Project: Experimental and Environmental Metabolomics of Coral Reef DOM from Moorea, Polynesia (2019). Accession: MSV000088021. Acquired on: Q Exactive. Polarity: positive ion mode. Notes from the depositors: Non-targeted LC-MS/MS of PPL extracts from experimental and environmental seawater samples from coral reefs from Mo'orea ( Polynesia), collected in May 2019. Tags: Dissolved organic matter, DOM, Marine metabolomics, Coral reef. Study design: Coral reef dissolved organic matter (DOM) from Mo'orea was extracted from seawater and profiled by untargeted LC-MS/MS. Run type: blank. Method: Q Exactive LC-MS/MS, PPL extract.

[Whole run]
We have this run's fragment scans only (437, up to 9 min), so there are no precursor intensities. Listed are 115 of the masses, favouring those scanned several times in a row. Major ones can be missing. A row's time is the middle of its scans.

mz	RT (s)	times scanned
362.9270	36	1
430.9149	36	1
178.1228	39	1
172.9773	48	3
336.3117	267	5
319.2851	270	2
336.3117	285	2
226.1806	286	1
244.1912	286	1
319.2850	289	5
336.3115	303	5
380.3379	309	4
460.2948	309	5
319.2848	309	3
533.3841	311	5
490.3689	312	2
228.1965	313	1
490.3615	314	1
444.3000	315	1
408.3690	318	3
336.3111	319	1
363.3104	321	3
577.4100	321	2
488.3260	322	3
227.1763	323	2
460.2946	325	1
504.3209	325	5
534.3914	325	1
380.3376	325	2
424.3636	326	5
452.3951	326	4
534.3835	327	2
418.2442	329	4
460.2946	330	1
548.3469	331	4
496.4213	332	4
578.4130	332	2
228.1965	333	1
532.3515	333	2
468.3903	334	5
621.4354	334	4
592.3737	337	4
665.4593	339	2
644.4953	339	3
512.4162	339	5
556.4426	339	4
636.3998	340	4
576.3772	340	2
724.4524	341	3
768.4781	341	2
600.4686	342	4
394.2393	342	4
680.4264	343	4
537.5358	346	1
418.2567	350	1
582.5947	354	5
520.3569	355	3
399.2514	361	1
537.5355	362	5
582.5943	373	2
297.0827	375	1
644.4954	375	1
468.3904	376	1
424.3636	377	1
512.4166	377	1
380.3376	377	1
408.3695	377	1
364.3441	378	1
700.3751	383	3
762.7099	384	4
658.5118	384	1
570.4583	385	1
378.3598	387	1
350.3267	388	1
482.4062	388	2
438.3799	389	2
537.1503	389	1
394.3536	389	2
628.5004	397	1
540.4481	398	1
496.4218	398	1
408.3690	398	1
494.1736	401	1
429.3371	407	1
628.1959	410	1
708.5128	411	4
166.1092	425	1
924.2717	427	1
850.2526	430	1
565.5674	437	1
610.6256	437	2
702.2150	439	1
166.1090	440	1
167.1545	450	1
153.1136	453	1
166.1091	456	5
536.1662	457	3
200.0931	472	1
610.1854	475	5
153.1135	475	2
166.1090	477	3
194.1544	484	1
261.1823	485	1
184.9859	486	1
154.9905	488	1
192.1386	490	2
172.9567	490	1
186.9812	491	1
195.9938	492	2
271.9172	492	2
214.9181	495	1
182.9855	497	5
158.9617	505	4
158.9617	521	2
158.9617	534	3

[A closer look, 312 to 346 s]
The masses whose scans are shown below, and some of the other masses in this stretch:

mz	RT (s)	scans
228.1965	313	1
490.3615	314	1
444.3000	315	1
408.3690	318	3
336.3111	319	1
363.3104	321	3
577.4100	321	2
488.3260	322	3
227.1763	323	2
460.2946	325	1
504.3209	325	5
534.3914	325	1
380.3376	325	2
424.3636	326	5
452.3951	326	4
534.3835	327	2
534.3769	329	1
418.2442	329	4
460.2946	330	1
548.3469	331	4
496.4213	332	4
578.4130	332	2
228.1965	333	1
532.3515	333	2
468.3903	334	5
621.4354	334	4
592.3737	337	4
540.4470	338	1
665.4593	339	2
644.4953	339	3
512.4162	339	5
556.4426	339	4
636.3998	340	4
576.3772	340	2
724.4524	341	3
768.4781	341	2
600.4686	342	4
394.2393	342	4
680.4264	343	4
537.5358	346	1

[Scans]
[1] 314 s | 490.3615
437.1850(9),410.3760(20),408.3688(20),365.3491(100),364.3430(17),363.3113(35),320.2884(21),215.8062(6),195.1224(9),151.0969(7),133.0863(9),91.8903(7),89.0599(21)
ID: Low-mass fragments fit 151.0969 C6H15O4+, 89.0599 C4H9O2+. Commonly read as 89.0599 (polyethylene glycol unit), though other structures fit.

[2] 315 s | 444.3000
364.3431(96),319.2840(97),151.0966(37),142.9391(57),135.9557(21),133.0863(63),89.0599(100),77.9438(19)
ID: Losses from the precursor: SO3 to 364.3431. Low-mass fragments fit 151.0966 C6H15O4+, 89.0599 C4H9O2+. Commonly read as 89.0599 (polyethylene glycol unit), though other structures fit.

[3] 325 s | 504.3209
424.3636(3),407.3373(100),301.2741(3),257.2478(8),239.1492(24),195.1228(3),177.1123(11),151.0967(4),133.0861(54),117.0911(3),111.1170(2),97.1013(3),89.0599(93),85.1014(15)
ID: Likely C12-alkyl-5-ethoxy-sulfate, CCCCCCCCCCCCOCCOCCOCCOCCOCCOS(=O)(=O)O or a close isomer (C22H46O9S, [M+NH4]+). Estimated probability 0.74. Class: Organic sulfuric acids and derivatives.
Assigned peaks: 85.1014 = C6H13+; 89.0599 = C4H9O2+; 151.0967 = C6H15O4+; 177.1123 = C8H17O4+; 239.1492 = C10H23O6+; 257.2478 = C16H33O2+; 407.3373 = C22H47O6+

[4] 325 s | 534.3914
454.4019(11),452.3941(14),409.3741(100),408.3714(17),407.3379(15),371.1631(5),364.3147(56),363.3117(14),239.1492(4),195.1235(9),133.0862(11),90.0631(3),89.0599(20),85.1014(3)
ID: Low-mass fragments fit 89.0599 C4H9O2+. Commonly read as 89.0599 (polyethylene glycol unit), though other structures fit.

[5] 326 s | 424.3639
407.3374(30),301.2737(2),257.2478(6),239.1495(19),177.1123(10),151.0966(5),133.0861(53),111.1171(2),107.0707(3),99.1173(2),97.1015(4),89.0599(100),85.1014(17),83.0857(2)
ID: Likely Laureth-5, CCCCCCCCCCCCOCCOCCOCCOCCOCCO or a close isomer (C22H46O6, [M+NH4]+). Estimated probability 0.82. Class: Organooxygen compounds.
Assigned peaks: 85.1014 = C6H13+; 97.1015 = C7H13+; 151.0966 = C6H15O4+; 239.1495 = C10H23O6+; 407.3374 = C22H47O6+

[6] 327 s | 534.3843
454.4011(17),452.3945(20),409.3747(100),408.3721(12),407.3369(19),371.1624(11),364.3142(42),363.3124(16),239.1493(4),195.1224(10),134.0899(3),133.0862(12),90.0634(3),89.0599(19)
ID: Low-mass fragments fit 89.0599 C4H9O2+. Commonly read as 89.0599 (polyethylene glycol unit), though other structures fit. Candidate ion formulas, none certain: C28H56NO6S+ 0.10.

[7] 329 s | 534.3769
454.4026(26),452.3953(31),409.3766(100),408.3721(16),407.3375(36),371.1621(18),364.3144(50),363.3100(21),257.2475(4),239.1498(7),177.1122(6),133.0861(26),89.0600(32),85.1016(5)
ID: Best ion formula, uncertain: C26H57KNO7+. Another ion of the same compound would help confirm this.

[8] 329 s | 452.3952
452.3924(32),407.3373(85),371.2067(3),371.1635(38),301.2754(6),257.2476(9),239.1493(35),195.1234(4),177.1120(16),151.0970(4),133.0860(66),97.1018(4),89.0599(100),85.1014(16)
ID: Tentatively CCCCCCCCCCCCCCOCCOCCOCCOCCOCCO or a related isomer (C24H50O6, [M+NH4]+). Estimated probability 0.69. Class: Organooxygen compounds.
Assigned peaks: 85.1014 = C6H13+; 97.1018 = C7H13+; 151.0970 = C6H15O4+; 239.1493 = C10H23O6+; 407.3373 = C22H47O6+; 452.3924 = C24H54NO6+ (precursor)

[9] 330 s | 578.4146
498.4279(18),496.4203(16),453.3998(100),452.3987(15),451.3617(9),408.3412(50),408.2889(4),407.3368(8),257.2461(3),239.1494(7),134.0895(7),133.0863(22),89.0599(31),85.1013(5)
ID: Low-mass fragments fit 89.0599 C4H9O2+, 85.1013 C6H13+. Commonly read as 89.0599 (polyethylene glycol unit), though other structures fit.

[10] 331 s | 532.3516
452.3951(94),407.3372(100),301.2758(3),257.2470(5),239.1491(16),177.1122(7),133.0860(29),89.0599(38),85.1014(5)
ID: Tentatively CCCCCCCCCCCCCCOCCOCCOCCOCCOCCOS(=O)(=O)O or a related isomer (C24H50O9S, [M+NH4]+). Estimated probability 0.53. Class: Organic sulfuric acids and derivatives. This scan alone may not settle the call.
Assigned peaks: 85.1014 = C6H13+; 89.0599 = C4H9O2+; 177.1122 = C8H17O4+; 239.1491 = C10H23O6+; 257.2470 = C16H33O2+; 407.3372 = C22H47O6+

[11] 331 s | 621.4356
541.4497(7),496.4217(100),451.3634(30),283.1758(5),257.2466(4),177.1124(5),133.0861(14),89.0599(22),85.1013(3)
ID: Low-mass fragments fit 89.0599 C4H9O2+. Commonly read as 89.0599 (polyethylene glycol unit), though other structures fit.

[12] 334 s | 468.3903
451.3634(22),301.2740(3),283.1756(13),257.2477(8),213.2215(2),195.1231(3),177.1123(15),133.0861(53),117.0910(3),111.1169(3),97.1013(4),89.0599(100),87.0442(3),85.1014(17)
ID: C24H54NO7+; most likely C24H50O7 as [M+NH4]+. No structure assigned. Estimated probability 0.82.
Assigned peaks: 85.1014 = C6H13+; 97.1013 = C7H13+; 257.2477 = C16H33O2+; 283.1756 = C12H27O7+; 451.3634 = C24H51O7+
Ranked candidates for C24H50O7 [M+NH4]+: Hexaethylene glycol monododecyl ether, CCCCCCCCCCCCOCCOCCOCCOCCOCCOCCO (0.38); CCCCCCCCCCC(C)OCCOCCOCCOCCOCCOCCO (in silico) (0.05); other (0.57)

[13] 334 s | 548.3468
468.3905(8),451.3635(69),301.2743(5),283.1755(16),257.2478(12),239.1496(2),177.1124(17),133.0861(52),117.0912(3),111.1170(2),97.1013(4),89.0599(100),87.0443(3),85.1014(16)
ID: Tentatively CCCCCCCCCCCCOCCOCCOCCOCCOCCOCCOS(=O)(=O)O or a related isomer (C24H50O10S, [M+NH4]+). Estimated probability 0.70. Class: Organic sulfuric acids and derivatives.
Assigned peaks: 85.1014 = C6H13+; 89.0599 = C4H9O2+; 97.1013 = C7H13+; 177.1124 = C8H17O4+; 257.2478 = C16H33O2+; 283.1755 = C12H27O7+; 301.2743 = C18H37O3+; 451.3635 = C24H51O7+

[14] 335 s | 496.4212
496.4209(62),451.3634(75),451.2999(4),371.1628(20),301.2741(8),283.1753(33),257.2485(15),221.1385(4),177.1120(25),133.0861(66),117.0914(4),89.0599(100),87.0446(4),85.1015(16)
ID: Tentatively 3,6,9,12,15,18-Hexaoxadotriacontan-1-ol, CCCCCCCCCCCCCCOCCOCCOCCOCCOCCOCCO or a related isomer (C26H54O7, [M+NH4]+). Estimated probability 0.60. Class: Organooxygen compounds.
Assigned peaks: 85.1015 = C6H13+; 117.0914 = C6H13O2+; 257.2485 = C16H33O2+; 283.1753 = C12H27O7+; 451.3634 = C24H51O7+; 496.4209 = C26H58NO7+ (precursor)

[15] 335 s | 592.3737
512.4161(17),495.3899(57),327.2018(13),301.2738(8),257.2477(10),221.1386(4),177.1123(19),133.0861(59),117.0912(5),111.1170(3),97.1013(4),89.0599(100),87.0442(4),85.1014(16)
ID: Tentatively CCCCCCCCCCCCOCCOCCOCCOCCOCCOCCOCCOS(=O)(=O)O or a related isomer (C26H54O11S, [M+NH4]+). Estimated probability 0.57. Class: Organic sulfuric acids and derivatives.
Assigned peaks: 85.1014 = C6H13+; 89.0599 = C4H9O2+; 117.0912 = C6H13O2+; 177.1123 = C8H17O4+; 257.2477 = C16H33O2+; 301.2738 = C18H37O3+; 327.2018 = C14H31O8+; 495.3899 = C26H55O8+

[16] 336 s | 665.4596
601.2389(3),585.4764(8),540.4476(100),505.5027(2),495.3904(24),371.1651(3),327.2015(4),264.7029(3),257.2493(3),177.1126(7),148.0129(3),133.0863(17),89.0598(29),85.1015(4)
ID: Low-mass fragments fit 89.0598 C4H9O2+. Commonly read as 89.0598 (polyethylene glycol unit), though other structures fit.

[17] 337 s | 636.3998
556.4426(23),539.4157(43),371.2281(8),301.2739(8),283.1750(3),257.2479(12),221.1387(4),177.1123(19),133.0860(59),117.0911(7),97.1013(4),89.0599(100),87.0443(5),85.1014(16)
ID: Likely CCCCCCCCCCCCOCCOCCOCCOCCOCCOCCOCCOCCOS(=O)(=O)O or a close isomer (C28H58O12S, [M+NH4]+). Estimated probability 0.72. Class: Organic sulfuric acids and derivatives.
Assigned peaks: 85.1014 = C6H13+; 87.0443 = C4H7O2+; 89.0599 = C4H9O2+; 97.1013 = C7H13+; 117.0911 = C6H13O2+; 177.1123 = C8H17O4+; 257.2479 = C16H33O2+; 301.2739 = C18H37O3+; 371.2281 = C16H35O9+; 539.4157 = C28H59O9+

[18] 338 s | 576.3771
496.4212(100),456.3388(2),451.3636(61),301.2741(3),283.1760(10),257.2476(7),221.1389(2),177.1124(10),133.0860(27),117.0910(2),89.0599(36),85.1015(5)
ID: Losses from the precursor: SO3 to 496.4212. Low-mass fragments fit 89.0599 C4H9O2+, 85.1015 C6H13+. Commonly read as 89.0599 (polyethylene glycol unit), though other structures fit.

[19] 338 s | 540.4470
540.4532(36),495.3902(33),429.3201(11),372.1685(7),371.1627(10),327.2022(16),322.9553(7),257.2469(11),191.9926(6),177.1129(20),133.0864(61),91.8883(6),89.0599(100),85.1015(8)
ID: Tentatively CCCCCCCCCCCCCCOCCOCCOCCOCCOCCOCCOCCO or a related isomer (C28H58O8, [M+NH4]+). Estimated probability 0.51. Class: Organooxygen compounds.
Assigned peaks: 85.1015 = C6H13+; 257.2469 = C16H33O2+; 327.2022 = C14H31O8+; 495.3902 = C26H55O8+; 540.4532 = C28H62NO8+ (precursor)

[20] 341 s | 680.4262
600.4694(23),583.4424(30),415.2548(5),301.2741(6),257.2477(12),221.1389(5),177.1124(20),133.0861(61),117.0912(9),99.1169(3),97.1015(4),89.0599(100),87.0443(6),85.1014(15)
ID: Tentatively CCCCCCCCCCCCOCCOCCOCCOCCOCCOCCOCCOCCOCCOS(=O)(=O)O or a related isomer (C30H62O13S, [M+NH4]+). Estimated probability 0.54. Class: Organic sulfuric acids and derivatives.
Assigned peaks: 85.1014 = C6H13+; 87.0443 = C4H7O2+; 89.0599 = C4H9O2+; 117.0912 = C6H13O2+; 177.1124 = C8H17O4+; 221.1389 = C10H21O5+; 257.2477 = C16H33O2+; 301.2741 = C18H37O3+; 415.2548 = C18H39O10+; 583.4424 = C30H63O10+

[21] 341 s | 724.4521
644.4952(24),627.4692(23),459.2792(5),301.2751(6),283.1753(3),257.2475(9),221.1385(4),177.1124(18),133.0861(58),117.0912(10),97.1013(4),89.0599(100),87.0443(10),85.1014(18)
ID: Tentatively CCCCCCCCCCCCOCCOCCOCCOCCOCCOCCOCCOCCOCCOCCOS(=O)(=O)O or a related isomer (C32H66O14S, [M+NH4]+). Estimated probability 0.66.
Assigned peaks: 85.1014 = C6H13+; 87.0443 = C4H7O2+; 89.0599 = C4H9O2+; 97.1013 = C7H13+; 117.0912 = C6H13O2+; 177.1124 = C8H17O4+; 257.2475 = C16H33O2+; 301.2751 = C18H37O3+; 459.2792 = C20H43O11+; 627.4692 = C32H67O11+

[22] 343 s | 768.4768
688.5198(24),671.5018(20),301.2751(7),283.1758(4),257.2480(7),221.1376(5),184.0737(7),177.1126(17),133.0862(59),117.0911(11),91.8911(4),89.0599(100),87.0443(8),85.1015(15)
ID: C34H74NO15S+; most likely C34H70O15S as [M+NH4]+. No structure assigned. Estimated probability 0.78.
Assigned peaks: 85.1015 = C6H13+; 87.0443 = C4H7O2+; 89.0599 = C4H9O2+; 117.0911 = C6H13O2+; 177.1126 = C8H17O4+; 257.2480 = C16H33O2+; 283.1758 = C12H27O7+; 301.2751 = C18H37O3+
Ranked candidates for C34H70O15S [M+NH4]+: CCCCCCCCCCCCOCCOCCOCCOCCOCCOCCOCCOCCOCCOCCOCCOS(=O)(=O)O (0.47); other (0.53)

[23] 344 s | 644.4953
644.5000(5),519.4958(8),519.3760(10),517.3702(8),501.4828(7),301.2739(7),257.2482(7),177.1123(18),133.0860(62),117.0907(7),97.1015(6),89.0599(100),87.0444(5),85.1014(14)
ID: Tentatively CCCCCCCCCCCCOCCOCCOCCOCCOCCOCCOCCOCCOCCOCCO or a related isomer (C32H66O11, [M+NH4]+). Estimated probability 0.65. Class: Organooxygen compounds.
Assigned peaks: 85.1014 = C6H13+; 87.0444 = C4H7O2+; 89.0599 = C4H9O2+; 97.1015 = C7H13+; 117.0907 = C6H13O2+; 177.1123 = C8H17O4+; 257.2482 = C16H33O2+; 301.2739 = C18H37O3+; 644.5000 = C32H70NO11+ (precursor)

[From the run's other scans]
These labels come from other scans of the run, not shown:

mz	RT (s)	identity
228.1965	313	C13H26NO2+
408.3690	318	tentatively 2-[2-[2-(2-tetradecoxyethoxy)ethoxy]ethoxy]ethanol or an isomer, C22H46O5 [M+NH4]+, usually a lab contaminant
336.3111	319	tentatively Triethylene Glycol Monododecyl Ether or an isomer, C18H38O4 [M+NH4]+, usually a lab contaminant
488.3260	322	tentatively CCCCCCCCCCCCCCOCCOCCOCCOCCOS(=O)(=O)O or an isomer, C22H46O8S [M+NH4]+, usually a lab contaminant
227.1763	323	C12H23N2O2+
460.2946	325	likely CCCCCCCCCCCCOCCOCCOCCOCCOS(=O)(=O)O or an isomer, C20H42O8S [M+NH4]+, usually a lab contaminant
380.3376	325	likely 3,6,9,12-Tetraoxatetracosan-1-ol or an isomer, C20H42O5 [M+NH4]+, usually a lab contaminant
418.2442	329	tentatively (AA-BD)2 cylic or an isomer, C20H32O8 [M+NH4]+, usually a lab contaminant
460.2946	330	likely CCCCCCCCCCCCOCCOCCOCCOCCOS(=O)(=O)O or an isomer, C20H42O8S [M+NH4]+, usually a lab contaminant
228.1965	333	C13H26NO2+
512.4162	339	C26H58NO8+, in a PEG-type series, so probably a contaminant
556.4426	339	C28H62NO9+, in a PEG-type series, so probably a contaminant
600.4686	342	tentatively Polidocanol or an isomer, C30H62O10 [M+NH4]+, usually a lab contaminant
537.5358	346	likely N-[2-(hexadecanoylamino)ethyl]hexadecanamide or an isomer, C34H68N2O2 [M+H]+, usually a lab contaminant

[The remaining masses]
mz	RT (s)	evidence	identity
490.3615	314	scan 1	unassigned
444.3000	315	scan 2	unassigned
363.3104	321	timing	probably [M+H]+ of the molecule that gives 380.3376 (likely 3,6,9,12-Tetraoxatetracosan-1-ol or an isomer), usually a lab contaminant
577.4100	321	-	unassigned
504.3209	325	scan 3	likely C12-alkyl-5-ethoxy-sulfate or an isomer, C22H46O9S [M+NH4]+, usually a lab contaminant
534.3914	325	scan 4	unassigned
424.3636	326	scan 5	likely Laureth-5 or an isomer, C22H46O6 [M+NH4]+, usually a lab contaminant
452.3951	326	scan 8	tentatively CCCCCCCCCCCCCCOCCOCCOCCOCCOCCO or an isomer, C24H50O6 [M+NH4]+, usually a lab contaminant
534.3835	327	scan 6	unassigned
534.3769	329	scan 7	tentatively C26H57KNO7+
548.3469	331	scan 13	tentatively CCCCCCCCCCCCOCCOCCOCCOCCOCCOCCOS(=O)(=O)O or an isomer, C24H50O10S [M+NH4]+, usually a lab contaminant
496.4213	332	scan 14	tentatively 3,6,9,12,15,18-Hexaoxadotriacontan-1-ol or an isomer, C26H54O7 [M+NH4]+, usually a lab contaminant
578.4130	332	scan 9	unassigned
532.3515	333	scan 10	tentatively CCCCCCCCCCCCCCOCCOCCOCCOCCOCCOS(=O)(=O)O or an isomer, C24H50O9S [M+NH4]+, usually a lab contaminant
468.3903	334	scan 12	probably C24H50O7 [M+NH4]+, in a PEG-type series, so probably a contaminant
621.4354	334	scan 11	unassigned
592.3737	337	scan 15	tentatively CCCCCCCCCCCCOCCOCCOCCOCCOCCOCCOCCOS(=O)(=O)O or an isomer, C26H54O11S [M+NH4]+, usually a lab contaminant
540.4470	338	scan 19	tentatively CCCCCCCCCCCCCCOCCOCCOCCOCCOCCOCCOCCO or an isomer, C28H58O8 [M+NH4]+, usually a lab contaminant
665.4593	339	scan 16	unassigned
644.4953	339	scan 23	tentatively CCCCCCCCCCCCOCCOCCOCCOCCOCCOCCOCCOCCOCCOCCO or an isomer, C32H66O11 [M+NH4]+, usually a lab contaminant
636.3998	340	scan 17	likely CCCCCCCCCCCCOCCOCCOCCOCCOCCOCCOCCOCCOS(=O)(=O)O or an isomer, C28H58O12S [M+NH4]+, usually a lab contaminant
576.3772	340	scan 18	unassigned
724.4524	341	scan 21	tentatively CCCCCCCCCCCCOCCOCCOCCOCCOCCOCCOCCOCCOCCOCCOS(=O)(=O)O or an isomer, C32H66O14S [M+NH4]+, usually a lab contaminant
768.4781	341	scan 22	probably C34H70O15S [M+NH4]+, in a PEG-type series, so probably a contaminant
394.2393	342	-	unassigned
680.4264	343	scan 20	tentatively CCCCCCCCCCCCOCCOCCOCCOCCOCCOCCOCCOCCOCCOS(=O)(=O)O or an isomer, C30H62O13S [M+NH4]+, usually a lab contaminant

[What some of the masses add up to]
- At 325 s, 2 masses probably come from one molecule, likely 3,6,9,12-Tetraoxatetracosan-1-ol or an isomer (C20H42O5), usually a lab contaminant: 380.3376 [M+NH4]+ and 363.3104 [M+H]+.